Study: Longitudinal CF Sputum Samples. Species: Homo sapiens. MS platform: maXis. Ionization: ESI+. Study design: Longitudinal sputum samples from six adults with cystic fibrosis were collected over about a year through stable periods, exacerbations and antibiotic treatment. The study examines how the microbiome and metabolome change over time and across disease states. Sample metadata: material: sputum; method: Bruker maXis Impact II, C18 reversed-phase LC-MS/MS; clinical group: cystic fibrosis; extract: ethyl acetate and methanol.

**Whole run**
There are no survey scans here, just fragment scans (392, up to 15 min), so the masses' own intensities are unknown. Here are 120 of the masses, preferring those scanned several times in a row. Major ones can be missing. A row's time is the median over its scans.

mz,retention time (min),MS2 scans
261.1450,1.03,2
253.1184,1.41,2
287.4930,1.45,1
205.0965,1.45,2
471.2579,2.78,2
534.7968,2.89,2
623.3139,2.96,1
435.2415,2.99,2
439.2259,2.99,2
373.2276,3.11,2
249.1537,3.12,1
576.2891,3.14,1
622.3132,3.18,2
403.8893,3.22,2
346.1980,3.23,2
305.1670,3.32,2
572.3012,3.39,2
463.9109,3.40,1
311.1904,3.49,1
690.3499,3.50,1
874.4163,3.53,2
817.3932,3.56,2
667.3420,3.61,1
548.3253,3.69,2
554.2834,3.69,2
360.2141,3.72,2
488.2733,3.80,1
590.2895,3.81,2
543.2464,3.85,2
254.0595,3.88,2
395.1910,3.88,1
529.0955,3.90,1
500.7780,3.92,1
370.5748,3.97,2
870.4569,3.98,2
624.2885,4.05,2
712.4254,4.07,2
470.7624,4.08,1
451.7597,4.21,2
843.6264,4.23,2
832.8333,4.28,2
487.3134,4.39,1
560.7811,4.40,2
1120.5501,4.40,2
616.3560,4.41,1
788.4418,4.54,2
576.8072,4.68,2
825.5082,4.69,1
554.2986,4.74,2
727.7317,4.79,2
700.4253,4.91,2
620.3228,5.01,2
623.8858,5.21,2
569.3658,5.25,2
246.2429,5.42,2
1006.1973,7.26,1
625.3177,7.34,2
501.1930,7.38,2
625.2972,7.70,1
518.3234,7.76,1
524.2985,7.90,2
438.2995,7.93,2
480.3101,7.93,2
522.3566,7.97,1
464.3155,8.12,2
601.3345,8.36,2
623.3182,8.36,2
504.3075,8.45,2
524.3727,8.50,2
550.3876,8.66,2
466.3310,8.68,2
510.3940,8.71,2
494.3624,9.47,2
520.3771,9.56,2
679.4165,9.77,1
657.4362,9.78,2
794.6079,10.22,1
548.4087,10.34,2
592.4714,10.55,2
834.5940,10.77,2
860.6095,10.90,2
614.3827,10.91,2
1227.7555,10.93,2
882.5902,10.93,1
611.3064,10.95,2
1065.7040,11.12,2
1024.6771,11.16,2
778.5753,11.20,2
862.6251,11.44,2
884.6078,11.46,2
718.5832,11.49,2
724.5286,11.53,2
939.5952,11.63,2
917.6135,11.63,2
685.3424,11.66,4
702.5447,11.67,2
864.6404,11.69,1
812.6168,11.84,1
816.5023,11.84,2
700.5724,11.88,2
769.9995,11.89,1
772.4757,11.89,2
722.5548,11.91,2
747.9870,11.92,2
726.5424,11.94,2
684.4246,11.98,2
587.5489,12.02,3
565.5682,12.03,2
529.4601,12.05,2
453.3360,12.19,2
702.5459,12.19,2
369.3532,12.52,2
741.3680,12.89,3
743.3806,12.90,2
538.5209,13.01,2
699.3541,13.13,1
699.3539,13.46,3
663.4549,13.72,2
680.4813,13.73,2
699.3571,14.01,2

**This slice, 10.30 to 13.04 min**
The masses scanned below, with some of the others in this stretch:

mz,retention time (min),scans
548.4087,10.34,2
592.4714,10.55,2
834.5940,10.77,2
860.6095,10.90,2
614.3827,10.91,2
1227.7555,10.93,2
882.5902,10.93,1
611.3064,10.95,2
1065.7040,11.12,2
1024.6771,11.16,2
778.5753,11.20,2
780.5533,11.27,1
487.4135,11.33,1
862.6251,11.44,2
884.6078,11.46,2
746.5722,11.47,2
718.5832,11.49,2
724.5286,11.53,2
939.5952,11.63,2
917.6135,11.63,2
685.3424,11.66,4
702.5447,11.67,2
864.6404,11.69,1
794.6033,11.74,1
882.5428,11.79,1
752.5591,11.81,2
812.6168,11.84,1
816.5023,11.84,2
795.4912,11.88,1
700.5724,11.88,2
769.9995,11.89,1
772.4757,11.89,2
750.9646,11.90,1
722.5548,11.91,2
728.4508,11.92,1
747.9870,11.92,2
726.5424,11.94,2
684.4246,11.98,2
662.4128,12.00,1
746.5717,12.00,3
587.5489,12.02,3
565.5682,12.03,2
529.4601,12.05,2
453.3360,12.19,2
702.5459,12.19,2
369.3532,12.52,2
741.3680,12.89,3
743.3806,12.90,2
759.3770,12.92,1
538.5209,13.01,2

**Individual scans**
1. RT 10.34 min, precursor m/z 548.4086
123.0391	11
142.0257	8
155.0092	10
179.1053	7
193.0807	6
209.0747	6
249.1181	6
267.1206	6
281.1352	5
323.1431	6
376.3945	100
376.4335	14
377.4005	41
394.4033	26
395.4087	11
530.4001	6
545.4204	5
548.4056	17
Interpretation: A weak lead: LPE O-24:2, C29H58NO6P, [M+H]+. A better scan would help confirm this. Estimated probability 0.68.
Peak assignments:
m/z 142.0257 C2H9NO4P+
m/z 376.3945 C26H50N+
m/z 394.4033 C26H52NO+
m/z 548.4056 C29H59NO6P+ (precursor)

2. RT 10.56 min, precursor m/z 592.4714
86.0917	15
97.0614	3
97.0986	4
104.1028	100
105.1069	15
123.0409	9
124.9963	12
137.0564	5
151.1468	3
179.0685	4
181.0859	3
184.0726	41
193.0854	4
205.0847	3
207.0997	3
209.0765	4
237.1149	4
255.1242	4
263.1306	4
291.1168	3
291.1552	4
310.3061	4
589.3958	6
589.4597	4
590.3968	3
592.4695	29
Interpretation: Composition C32H67NO6P+; not identified further. A better scan would help confirm this. Much of the strong signal is not assigned to this ion.

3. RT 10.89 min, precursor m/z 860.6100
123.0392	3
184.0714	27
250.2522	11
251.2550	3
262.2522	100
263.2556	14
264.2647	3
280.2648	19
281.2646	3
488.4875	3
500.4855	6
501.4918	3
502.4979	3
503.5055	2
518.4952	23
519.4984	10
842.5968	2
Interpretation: Ion C46H86NO13+, likely [M+H]+ of C46H85NO13; structure open. Estimated probability 0.97. Class: Sphingolipids.
Peak assignments:
m/z 250.2522 C17H32N+
m/z 262.2522 C18H32N+
m/z 518.4952 C34H64NO2+

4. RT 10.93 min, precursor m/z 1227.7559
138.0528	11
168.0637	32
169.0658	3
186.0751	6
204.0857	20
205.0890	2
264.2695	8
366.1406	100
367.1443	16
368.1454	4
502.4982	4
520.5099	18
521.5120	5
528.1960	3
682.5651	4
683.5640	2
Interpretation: [M+H]+ of C60H110N2O23; a weak lead is CCCCCCCCCCCCCC=CC(O)C(COC1OC(CO)C(OC2OC(CO)C(OC3OC(CO)C(O)C(O)C3NC(C)=O)C(OC3OC(CO)C(O)C(O)C3O)C2O)C(O)C1O)NC(=O)CCCCCCCCCCCCCCC or something close to it. Estimated probability 0.52.
Peak assignments:
m/z 264.2695 C18H34N+
m/z 502.4982 C34H64NO+

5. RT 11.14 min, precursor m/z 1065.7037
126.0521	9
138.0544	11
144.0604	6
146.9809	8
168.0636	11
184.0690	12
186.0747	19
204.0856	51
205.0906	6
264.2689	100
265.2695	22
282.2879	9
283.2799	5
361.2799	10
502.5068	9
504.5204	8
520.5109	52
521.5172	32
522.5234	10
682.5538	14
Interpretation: Tentative composition C54H101N2O18+. This spectrum alone may not be enough to confirm it.

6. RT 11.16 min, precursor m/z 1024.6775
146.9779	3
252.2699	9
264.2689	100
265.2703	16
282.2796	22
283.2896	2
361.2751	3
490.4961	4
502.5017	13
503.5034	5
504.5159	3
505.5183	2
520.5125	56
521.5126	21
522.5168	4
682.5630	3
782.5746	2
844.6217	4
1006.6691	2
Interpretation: Ion C52H98NO18+, likely [M+H]+ of C52H97NO18; structure open. Estimated probability 0.92. Class: Sphingolipids. A better scan would help confirm this.
Peak assignments:
m/z 264.2689 C18H34N+
m/z 282.2796 C18H36NO+
Chance of each structure for C52H97NO18 [M+H]+:
CCCCCCCCCCCCCC=CC(O)C(COC1OC(CO)C(OC2OC(CO)C(OC3OC(CO)C(O)C(O)C3O)C(O)C2O)C(O)C1O)NC(=O)CCCCCCCCCCCCCCC: 18%
iGb3Cer d18:1/16:0, CCCCCCCCCCCCCC=CC(O)C(COC1OC(CO)C(OC2OC(CO)C(O)C(OC3OC(CO)C(O)C(O)C3O)C2O)C(O)C1O)NC(=O)CCCCCCCCCCCCCCC: 9%
CCCCCCCCCCCCCC=CC(O)C(COC1OC(COC2OC(COC3OC(CO)C(O)C(O)C3O)C(O)C(O)C2O)C(O)C(O)C1O)NC(=O)CCCCCCCCCCCCCCC: 6%
none of these: 67%

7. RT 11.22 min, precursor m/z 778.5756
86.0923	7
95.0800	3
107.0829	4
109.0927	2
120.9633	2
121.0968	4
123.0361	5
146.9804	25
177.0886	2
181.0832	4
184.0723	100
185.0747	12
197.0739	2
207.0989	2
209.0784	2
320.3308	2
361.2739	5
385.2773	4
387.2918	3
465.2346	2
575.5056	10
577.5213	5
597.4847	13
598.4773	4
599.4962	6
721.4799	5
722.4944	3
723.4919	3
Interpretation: Tentative composition C45H81NO7P+.
Peak assignments:
m/z 361.2739 C23H37O3+
m/z 597.4847 C32H70O7P+

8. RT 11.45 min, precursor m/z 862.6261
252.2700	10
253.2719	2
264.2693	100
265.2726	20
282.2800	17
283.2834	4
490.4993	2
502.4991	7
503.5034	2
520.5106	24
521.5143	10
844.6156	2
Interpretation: [M+H]+ of Hex2Cer 18:1;O2/16:0, C46H87NO13; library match, given at the level the spectrum supports. Compound class: dihexosylceramide.
Peak assignments:
m/z 264.2693 C18H34N+
m/z 282.2800 C18H36NO+
m/z 490.4993 C33H64NO+
m/z 502.4991 C34H64NO+
m/z 520.5106 C34H66NO2+
m/z 844.6156 C46H86NO12+ loss of H2O

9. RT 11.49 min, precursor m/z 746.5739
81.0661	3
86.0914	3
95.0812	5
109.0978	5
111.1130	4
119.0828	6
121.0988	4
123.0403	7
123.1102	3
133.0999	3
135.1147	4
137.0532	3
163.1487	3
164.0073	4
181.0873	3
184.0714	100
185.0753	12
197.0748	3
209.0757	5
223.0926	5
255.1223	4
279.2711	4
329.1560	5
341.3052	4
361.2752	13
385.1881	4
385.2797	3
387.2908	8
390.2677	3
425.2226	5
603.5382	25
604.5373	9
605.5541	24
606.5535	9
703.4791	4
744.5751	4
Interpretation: Tentative composition C41H81NO8P+.

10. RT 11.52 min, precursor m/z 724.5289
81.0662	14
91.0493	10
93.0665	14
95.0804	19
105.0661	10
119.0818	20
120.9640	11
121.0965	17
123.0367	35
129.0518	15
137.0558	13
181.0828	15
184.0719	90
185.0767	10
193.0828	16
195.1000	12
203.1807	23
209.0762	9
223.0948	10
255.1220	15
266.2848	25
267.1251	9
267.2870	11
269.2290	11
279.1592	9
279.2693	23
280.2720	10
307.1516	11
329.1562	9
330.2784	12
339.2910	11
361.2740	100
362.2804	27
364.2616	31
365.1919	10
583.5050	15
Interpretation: Composition C41H75NO7P+; not identified further.

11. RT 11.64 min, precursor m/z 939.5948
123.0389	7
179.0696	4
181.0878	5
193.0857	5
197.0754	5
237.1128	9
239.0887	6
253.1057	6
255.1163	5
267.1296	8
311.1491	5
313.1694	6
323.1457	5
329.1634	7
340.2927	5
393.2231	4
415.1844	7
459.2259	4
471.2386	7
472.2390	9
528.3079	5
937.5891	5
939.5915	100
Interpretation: Tentative composition C49H89NaO13P+. A better scan would help confirm this. Estimated probability 0.71.
Peak assignments:
m/z 179.0696 C10H11O3+
m/z 193.0857 C11H13O3+
m/z 237.1128 C13H17O4+
m/z 239.0887 C10H16NaO5+
m/z 253.1057 C11H18NaO5+
m/z 255.1163 C20H15+
m/z 311.1491 C16H23O6+
m/z 323.1457 C15H24NaO6+
m/z 415.1844 C18H33NaO7P+
m/z 459.2259 C24H37NaO5P+
m/z 471.2386 C27H35O7+

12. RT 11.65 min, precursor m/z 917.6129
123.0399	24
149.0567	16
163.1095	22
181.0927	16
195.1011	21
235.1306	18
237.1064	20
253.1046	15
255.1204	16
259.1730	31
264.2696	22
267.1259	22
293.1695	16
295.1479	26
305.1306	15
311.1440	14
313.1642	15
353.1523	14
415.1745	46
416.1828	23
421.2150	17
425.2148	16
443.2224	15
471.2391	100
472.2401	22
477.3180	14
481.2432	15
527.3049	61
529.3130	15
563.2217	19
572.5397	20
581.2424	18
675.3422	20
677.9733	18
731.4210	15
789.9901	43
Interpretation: Tentative composition C56H85O10+. A better scan would help confirm this.

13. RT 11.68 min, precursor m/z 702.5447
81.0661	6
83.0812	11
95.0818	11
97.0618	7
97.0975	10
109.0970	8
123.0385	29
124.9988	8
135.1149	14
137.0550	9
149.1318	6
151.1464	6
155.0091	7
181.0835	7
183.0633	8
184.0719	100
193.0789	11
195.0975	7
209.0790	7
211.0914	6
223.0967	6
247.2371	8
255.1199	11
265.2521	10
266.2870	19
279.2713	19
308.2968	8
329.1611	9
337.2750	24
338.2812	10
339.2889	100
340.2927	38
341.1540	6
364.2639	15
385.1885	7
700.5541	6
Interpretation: Composition C39H77NO7P+; not identified further. A better scan would help confirm this.

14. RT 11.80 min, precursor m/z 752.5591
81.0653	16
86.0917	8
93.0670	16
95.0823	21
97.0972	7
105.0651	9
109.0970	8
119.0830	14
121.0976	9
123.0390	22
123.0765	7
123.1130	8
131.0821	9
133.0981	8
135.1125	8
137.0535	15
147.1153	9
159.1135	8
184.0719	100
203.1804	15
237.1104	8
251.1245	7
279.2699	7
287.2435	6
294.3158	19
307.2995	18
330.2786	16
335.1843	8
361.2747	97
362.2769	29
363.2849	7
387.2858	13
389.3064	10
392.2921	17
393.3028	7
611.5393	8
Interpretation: Composition C43H79NO7P+; not identified further.

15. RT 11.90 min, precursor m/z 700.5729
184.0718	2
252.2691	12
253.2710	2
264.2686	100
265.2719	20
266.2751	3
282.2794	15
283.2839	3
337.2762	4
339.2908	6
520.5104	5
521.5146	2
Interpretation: HexCer 18:1;O2/16:0, C40H77NO8, [M+H]+; hexosylceramide by its class-specific fragments.
Peak assignments:
m/z 252.2691 C17H34N+
m/z 264.2686 C18H34N+
m/z 282.2794 C18H36NO+
m/z 339.2908 C21H39O3+
m/z 520.5104 C34H66NO2+

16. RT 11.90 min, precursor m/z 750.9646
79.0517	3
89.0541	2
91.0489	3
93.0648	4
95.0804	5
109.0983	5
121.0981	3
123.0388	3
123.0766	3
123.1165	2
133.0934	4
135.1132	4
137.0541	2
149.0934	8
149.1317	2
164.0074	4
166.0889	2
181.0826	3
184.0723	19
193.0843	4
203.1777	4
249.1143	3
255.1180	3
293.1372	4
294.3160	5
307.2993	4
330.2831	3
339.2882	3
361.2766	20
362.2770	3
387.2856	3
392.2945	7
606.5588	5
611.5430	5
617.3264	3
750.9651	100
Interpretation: By mass alone: 135.1132 C5H15N2O2+, 123.1165 C9H15+. No formula scored well. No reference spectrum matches.

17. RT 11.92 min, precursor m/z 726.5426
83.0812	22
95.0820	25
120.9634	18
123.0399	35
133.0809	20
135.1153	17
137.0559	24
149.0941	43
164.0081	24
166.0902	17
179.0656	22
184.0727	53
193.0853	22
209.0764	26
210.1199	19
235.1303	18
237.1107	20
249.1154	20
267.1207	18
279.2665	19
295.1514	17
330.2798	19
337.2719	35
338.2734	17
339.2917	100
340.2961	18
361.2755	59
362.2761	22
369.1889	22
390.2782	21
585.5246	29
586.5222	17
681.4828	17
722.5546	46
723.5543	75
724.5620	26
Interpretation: Tentative composition C41H77NO7P+. A better scan would help confirm this.

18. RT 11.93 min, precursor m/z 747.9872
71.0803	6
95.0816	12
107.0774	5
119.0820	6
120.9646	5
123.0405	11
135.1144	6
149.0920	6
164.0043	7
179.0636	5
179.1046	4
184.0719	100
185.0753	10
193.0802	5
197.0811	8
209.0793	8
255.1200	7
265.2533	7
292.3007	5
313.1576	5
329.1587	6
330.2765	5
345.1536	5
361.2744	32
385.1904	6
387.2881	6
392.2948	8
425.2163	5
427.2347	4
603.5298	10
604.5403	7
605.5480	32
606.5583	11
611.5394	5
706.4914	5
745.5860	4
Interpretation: By mass alone: 149.0920 C5H13N2O3+, 119.0820 C4H11N2O2+. No formula scored well. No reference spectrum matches.

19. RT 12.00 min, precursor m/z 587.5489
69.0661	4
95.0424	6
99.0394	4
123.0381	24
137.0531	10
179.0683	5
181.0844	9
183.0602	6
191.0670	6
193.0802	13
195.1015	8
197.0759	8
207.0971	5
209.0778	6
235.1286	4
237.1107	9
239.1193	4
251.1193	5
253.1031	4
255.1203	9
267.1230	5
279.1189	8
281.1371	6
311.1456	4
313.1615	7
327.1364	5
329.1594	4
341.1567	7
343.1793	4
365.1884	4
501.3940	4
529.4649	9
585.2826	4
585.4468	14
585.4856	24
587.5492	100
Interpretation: Tentative composition C36H72N2NaO2+. Another ion of the same compound would help confirm this.

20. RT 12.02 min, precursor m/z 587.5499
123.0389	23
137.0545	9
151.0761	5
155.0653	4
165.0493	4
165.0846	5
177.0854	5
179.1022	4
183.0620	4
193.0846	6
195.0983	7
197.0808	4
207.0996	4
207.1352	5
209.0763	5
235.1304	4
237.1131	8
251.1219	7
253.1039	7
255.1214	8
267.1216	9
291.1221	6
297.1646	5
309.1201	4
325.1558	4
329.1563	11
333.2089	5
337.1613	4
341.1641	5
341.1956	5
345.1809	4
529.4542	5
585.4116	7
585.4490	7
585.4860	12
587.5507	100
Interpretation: Tentative composition C36H72N2NaO2+. Another ion of the same compound would help confirm this.

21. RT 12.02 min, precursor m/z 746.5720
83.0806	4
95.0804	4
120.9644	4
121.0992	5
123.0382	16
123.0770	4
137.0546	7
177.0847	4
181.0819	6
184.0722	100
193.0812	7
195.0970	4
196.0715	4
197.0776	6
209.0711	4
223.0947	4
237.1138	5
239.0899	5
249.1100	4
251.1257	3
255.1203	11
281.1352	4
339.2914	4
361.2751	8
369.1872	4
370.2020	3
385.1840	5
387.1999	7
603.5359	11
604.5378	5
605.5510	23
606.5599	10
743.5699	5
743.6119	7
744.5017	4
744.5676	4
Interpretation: Composition C41H81NO8P+; not identified further. Estimated probability 0.99. Class: Glycerophospholipids.
Peak assignments:
m/z 361.2751 C23H37O3+
m/z 603.5359 C39H71O4+
m/z 605.5510 C39H73O4+
m/z 606.5599 C35H77NO4P+

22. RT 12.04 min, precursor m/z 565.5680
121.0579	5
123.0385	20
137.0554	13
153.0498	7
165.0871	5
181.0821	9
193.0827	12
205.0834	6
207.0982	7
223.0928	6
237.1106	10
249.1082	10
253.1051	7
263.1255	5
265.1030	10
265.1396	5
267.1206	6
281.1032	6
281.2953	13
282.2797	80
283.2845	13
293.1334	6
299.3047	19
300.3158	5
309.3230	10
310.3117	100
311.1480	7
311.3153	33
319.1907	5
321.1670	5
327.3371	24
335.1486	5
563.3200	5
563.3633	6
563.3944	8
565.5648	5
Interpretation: Ion C36H73N2O2+, likely [M+H]+ of C36H72N2O2; structure open. A better scan would help confirm this. Estimated probability 0.71.
Peak assignments:
m/z 281.2953 C18H37N2+
m/z 282.2797 C18H36NO+
m/z 299.3047 C18H39N2O+
m/z 310.3117 C20H40NO+
m/z 327.3371 C20H43N2O+
m/z 565.5648 C36H73N2O2+ (precursor)
Chance of each structure for C36H72N2O2 [M+H]+:
N-[2-(hexadecanoylamino)ethyl]octadecanamide, CCCCCCCCCCCCCCCCCC(=O)NCCNC(=O)CCCCCCCCCCCCCCC: 17%
N-[4-(hexadecanoylamino)butyl]hexadecanamide, CCCCCCCCCCCCCCCC(=O)NCCCCNC(=O)CCCCCCCCCCCCCCC: 7%
none of these: 76%

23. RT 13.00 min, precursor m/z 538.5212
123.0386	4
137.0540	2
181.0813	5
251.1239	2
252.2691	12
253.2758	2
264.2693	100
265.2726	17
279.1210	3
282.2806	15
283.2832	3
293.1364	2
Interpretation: Cer 18:1;O2/16:0, C34H67NO3, [M+H]+; ceramide by its class-specific fragments.
Peak assignments:
m/z 252.2691 C17H34N+
m/z 264.2693 C18H34N+

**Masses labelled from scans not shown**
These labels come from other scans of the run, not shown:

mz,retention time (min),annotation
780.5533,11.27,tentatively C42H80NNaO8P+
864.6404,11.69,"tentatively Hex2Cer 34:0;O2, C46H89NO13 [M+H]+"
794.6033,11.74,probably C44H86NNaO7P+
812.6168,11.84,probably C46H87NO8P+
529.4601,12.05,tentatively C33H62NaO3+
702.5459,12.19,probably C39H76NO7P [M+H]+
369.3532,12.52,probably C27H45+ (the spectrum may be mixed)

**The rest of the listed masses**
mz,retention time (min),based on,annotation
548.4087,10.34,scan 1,"tentatively LPE O-24:2, C29H58NO6P [M+H]+"
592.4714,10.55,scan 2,probably C32H67NO6P+ (the spectrum may be mixed)
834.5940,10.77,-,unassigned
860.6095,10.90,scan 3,probably C46H85NO13 [M+H]+
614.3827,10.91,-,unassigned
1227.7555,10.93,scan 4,"tentatively CCCCCCCCCCCCCC=CC(O)C(COC1OC(CO)C(OC2OC(CO)C(OC3OC(CO)C(O)C(O)C3NC(C)=O)C(OC3OC(CO)C(O)C(O)C3O)C2O)C(O)C1O)NC(=O)CCCCCCCCCCCCCCC or an isomer, C60H110N2O23 [M+H]+"
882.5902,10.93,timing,probably [M+Na]+ of the molecule that gives 860.6095 (C46H85NO13)
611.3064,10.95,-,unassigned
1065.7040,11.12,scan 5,tentatively C54H101N2O18+
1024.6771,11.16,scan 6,probably C52H97NO18 [M+H]+
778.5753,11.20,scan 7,tentatively C45H81NO7P+
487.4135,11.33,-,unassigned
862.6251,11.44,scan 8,"putatively Hex2Cer 18:1;O2/16:0, C46H87NO13 [M+H]+"
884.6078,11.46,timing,probably [M+Na]+ of the molecule that gives 862.6251 (putatively Hex2Cer 18:1;O2/16:0)
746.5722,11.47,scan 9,tentatively C41H81NO8P+
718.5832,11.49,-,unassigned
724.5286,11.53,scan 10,probably C41H75NO7P+
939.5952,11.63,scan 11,tentatively C49H89NaO13P+
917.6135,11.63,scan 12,tentatively C56H85O10+
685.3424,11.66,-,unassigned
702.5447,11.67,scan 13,probably C39H77NO7P+
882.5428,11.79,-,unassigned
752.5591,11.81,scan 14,probably C43H79NO7P+
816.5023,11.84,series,"likely an ethoxylated polymer, in a series 44.026 Da apart in neutral mass"
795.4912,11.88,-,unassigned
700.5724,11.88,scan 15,"HexCer 18:1;O2/16:0, C40H77NO8 [M+H]+"
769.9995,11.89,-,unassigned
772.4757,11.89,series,"likely an ethoxylated polymer, in a series 44.026 Da apart in neutral mass"
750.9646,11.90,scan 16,unassigned
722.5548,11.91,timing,probably [M+Na]+ of the molecule that gives 700.5724 (HexCer 18:1;O2/16:0)
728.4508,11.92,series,"likely an ethoxylated polymer, in a series 44.026 Da apart in neutral mass"
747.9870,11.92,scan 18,unassigned
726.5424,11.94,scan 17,tentatively C41H77NO7P+
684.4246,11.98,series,"likely an ethoxylated polymer, in a series 44.026 Da apart in neutral mass"
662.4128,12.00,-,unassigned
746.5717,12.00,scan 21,C41H81NO8P+
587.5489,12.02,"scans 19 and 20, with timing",probably [M+Na]+ of the molecule that gives 565.5682 (C36H72N2O2)
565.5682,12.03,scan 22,probably C36H72N2O2 [M+H]+
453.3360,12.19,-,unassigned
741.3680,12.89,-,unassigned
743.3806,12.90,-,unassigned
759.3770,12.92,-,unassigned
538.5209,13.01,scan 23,"Cer 18:1;O2/16:0, C34H67NO3 [M+H]+"

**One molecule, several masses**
- At 10.90 min, 2 masses probably come from one molecule, C46H85NO13: 860.6095 [M+H]+ and 882.5902 [M+Na]+.
- At 11.44 min, 2 masses probably come from one molecule, putatively Hex2Cer 18:1;O2/16:0 (C46H87NO13): 862.6251 [M+H]+ and 884.6078 [M+Na]+.
- At 11.88 min, 2 masses probably come from one molecule, HexCer 18:1;O2/16:0 (C40H77NO8): 700.5724 [M+H]+ and 722.5548 [M+Na]+.
- At 12.03 min, 2 masses probably come from one molecule, C36H72N2O2: 565.5682 [M+H]+ and 587.5489 [M+Na]+.